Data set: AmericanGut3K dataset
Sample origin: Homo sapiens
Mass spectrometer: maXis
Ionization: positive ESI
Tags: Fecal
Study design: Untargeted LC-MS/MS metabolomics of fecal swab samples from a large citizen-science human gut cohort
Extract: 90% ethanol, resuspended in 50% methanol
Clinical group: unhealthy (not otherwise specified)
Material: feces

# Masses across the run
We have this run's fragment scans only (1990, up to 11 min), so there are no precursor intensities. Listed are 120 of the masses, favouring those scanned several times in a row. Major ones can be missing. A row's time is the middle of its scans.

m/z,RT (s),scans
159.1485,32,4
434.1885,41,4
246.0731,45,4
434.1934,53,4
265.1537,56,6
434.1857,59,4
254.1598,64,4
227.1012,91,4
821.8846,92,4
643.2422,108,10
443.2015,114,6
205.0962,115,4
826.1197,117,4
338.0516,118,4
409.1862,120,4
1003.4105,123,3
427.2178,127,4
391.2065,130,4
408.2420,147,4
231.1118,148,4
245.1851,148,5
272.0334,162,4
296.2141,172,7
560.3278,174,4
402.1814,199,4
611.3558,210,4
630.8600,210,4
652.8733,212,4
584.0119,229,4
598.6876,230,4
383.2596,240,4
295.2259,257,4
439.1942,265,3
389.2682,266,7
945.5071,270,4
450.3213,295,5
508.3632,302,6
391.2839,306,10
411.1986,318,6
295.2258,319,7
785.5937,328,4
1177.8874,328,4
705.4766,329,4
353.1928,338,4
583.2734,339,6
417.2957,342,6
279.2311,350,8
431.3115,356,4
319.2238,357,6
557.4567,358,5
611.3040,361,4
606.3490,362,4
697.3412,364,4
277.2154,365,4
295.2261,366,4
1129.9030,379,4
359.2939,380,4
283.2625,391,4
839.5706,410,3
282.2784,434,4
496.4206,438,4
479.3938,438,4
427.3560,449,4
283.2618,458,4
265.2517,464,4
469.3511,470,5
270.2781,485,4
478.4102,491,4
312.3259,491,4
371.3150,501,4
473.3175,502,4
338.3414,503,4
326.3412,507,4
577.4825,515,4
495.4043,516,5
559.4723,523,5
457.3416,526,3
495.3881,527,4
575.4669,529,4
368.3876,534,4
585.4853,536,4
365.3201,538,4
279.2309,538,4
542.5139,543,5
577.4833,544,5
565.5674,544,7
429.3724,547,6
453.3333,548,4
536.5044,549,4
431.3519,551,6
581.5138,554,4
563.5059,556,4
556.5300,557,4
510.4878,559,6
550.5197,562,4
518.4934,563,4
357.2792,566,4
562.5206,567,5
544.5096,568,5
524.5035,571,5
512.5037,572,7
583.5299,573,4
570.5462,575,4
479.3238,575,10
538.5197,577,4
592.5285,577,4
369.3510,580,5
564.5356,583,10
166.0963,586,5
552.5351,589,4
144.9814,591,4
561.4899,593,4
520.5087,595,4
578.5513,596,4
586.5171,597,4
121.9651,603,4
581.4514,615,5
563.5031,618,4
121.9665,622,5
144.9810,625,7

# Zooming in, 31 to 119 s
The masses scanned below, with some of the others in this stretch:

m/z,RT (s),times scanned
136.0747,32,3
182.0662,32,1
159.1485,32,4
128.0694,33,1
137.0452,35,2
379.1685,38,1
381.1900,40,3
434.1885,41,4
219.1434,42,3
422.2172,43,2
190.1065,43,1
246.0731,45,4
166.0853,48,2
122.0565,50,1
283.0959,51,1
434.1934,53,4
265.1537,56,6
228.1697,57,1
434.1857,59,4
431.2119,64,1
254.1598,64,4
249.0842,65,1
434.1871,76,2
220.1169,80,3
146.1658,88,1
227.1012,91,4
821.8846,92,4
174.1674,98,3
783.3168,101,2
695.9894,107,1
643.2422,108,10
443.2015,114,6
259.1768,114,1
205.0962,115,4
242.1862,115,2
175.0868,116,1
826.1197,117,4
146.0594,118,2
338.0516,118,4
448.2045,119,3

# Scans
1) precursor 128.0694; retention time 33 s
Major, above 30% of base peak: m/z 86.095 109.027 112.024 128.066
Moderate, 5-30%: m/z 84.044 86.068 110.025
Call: Tentative composition C6H10NO2+. This scan alone may not settle the call.

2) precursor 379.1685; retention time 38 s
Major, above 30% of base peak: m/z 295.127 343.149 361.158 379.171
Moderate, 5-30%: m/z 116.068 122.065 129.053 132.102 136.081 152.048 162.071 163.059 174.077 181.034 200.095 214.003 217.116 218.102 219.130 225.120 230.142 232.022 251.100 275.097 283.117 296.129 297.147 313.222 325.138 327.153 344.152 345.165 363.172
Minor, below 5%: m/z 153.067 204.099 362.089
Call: Mass differences fit H2O to 361.158. By mass alone: 132.102 C6H14NO2+. No formula scored well. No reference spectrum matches.

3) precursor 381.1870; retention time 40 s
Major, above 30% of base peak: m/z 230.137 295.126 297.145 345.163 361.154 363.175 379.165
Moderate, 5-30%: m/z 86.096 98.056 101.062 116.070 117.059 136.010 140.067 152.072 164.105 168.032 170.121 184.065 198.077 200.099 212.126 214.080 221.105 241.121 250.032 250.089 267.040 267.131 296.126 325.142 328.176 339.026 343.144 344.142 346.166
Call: Mass differences fit H2O to 363.175, 2 H2O to 345.163. By mass alone: 116.070 C5H10NO2+, 86.096 C5H12N+. No formula scored well. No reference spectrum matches.

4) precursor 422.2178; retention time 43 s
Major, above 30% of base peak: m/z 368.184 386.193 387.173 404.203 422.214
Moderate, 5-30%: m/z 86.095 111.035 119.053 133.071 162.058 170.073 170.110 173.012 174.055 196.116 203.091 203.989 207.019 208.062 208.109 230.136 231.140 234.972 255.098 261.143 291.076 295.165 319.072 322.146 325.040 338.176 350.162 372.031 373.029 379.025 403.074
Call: Tentative composition C22H32NO7+. This scan alone may not settle the call.

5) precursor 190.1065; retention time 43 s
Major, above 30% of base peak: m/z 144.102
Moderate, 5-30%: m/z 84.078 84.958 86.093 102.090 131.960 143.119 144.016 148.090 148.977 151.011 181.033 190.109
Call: Composition C8H16NO4+; not identified further. This scan alone may not settle the call. (p = 0.98).
Assigned peaks:
- 102.090 C5H12NO+
- 144.102 C7H14NO2+

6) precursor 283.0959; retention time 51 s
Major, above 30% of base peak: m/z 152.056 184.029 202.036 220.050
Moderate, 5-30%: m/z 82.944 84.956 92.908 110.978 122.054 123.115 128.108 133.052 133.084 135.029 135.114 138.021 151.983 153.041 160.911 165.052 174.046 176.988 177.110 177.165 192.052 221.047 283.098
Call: Tentative composition C15H16NaO4+. Another ion of the same compound would help confirm this. Much of the strong signal is not assigned to this ion.

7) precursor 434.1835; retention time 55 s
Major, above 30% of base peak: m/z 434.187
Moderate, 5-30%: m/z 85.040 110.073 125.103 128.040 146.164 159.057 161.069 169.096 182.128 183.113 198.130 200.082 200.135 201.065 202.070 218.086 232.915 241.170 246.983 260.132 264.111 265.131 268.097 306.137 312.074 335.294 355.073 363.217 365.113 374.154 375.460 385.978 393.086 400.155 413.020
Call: Tentatively Acetophenazine, CC(=O)c1ccc2c(c1)N(CCCN1CCN(CCO)CC1)c1ccccc1S2 or a related isomer (C23H29N3O2S, [M+Na]+). This scan alone may not settle the call. (p = 0.55).
Ranked candidates for C23H29N3O2S [M+Na]+:
- Acetophenazine, CC(=O)c1ccc2c(c1)N(CCCN1CCN(CCO)CC1)c1ccccc1S2: 0.31
- not listed: 0.69
Assigned peaks:
- 85.040 C3H5N2O+
- 146.164 C7H20N3+
- 159.057 C6H11N2OS+
- 161.069 C9H9N2O+
- 169.096 C8H13N2O2+
- 182.128 C9H16N3O+
- 198.130 C11H20NS+
- 200.135 C7H19N3NaO2+
- 312.074 C14H15N3NaO2S+
- 374.154 C22H25NNaOS+
- 434.187 C23H29N3NaO2S+ (precursor)

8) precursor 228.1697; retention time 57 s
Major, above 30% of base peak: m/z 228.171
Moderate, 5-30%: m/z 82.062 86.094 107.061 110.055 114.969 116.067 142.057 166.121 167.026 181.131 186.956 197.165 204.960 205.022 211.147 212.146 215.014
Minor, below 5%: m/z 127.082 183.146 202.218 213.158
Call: Tentative composition C11H22N3O2+.

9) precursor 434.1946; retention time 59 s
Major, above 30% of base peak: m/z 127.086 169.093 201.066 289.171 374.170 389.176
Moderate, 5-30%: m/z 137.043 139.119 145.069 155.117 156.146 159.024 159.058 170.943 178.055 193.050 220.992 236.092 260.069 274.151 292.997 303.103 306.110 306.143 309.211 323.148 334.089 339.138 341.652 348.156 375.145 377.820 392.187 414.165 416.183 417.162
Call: Mass differences fit H2O to 416.183, C2H4O2 to 374.170. No formula scored well. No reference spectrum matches.

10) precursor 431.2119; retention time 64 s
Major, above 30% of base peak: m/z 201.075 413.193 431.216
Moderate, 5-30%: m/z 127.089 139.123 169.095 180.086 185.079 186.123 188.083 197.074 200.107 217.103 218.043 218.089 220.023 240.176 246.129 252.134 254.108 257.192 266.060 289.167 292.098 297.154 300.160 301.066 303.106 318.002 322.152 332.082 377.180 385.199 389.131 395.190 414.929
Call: Mass differences fit 2 H2O to 395.190, 3 H2O to 377.180. By mass alone: 139.123 C8H15N2+. No formula scored well. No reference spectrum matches.

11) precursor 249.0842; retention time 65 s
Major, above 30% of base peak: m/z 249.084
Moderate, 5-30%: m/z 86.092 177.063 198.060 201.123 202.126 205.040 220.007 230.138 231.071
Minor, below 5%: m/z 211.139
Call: Composition C10H14N2NaO4+; not identified further. Another ion of the same compound would help confirm this.

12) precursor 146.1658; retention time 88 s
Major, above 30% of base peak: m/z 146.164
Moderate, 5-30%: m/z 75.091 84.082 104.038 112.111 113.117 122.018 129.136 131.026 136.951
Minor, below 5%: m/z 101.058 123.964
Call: Likely formula C7H19N3 ([M+H]+, ion C7H20N3+).

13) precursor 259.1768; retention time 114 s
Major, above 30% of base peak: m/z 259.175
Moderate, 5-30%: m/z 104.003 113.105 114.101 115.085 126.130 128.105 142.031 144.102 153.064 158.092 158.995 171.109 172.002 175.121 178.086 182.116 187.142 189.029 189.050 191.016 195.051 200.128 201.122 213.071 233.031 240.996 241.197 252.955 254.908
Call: Tentative composition C11H23N4O3+. This scan alone may not settle the call.

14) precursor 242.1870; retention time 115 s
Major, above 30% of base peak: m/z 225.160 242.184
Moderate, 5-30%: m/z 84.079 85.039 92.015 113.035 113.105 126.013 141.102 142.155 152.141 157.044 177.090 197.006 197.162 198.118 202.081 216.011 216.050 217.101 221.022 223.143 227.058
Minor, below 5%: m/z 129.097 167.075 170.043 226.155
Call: Tentative composition C12H24N3O2+. This scan alone may not settle the call.

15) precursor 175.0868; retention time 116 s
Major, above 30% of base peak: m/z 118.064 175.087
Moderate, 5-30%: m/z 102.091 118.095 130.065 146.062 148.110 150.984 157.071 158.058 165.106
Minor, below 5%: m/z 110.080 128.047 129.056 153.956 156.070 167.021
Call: Mass differences fit CH3NO to 130.065. By mass alone: 130.065 C9H8N+. Possible markers: 130.065 (indole methylene). No formula scored well. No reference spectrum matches.

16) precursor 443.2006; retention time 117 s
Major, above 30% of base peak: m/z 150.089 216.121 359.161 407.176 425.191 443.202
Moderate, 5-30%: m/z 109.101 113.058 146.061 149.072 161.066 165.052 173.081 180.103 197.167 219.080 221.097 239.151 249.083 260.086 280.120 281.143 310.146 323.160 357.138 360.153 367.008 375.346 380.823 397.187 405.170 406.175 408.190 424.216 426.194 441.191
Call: Likely formula C20H30N2O9 ([M+H]+, ion C20H31N2O9+). This scan alone may not settle the call. (p = 0.72).
Ranked candidates for C20H30N2O9 [M+H]+:
- CC(C)C(NCC1(O)OCC(O)C(O)C1O)C(=O)NC(Cc1ccc(O)cc1)C(=O)O: 0.12
- CC(C)C(NCC(=O)C(O)C(O)C(O)CO)C(=O)NC(Cc1ccc(O)cc1)C(=O)O (in silico): 0.06
- not listed: 0.82
Assigned peaks:
- 109.101 C8H13+
- 113.058 C6H9O2+
- 150.089 C9H12NO+
- 216.121 C10H18NO4+
- 219.080 C16H11O+
- 239.151 C16H19N2+
- 310.146 C12H24NO8+
- 323.160 C16H23N2O5+
- 407.176 C20H27N2O7+
- 425.191 C20H29N2O8+
- 443.202 C20H31N2O9+ (precursor)

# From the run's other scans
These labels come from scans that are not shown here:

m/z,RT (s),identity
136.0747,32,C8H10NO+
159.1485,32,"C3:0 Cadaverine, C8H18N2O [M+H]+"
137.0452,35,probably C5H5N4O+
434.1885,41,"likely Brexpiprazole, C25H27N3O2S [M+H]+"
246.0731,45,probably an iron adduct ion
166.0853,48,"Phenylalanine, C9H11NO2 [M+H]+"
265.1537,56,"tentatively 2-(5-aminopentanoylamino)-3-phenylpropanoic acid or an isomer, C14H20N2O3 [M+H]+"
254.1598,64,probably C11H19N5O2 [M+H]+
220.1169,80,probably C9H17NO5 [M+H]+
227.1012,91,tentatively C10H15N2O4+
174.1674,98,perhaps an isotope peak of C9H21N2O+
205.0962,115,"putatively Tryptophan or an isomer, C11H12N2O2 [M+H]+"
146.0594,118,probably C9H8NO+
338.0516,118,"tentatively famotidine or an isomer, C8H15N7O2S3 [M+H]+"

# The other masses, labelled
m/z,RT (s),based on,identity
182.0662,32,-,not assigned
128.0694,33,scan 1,tentatively C6H10NO2+
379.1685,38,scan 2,not assigned
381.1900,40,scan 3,not assigned
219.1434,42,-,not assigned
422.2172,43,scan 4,tentatively C22H32NO7+
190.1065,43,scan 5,probably C8H16NO4+
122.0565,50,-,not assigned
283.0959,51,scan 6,tentatively C15H16NaO4+ (the spectrum may be mixed)
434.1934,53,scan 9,not assigned
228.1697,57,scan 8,tentatively C11H22N3O2+
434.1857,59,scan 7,"tentatively Acetophenazine or an isomer, C23H29N3O2S [M+Na]+"
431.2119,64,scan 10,not assigned
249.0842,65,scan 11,probably C10H14N2NaO4+
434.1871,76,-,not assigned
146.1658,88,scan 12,probably C7H19N3 [M+H]+
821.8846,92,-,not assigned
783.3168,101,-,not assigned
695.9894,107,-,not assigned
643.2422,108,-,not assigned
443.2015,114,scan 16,probably C20H30N2O9 [M+H]+
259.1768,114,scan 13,tentatively C11H23N4O3+
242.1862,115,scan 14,tentatively C12H24N3O2+
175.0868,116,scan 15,not assigned
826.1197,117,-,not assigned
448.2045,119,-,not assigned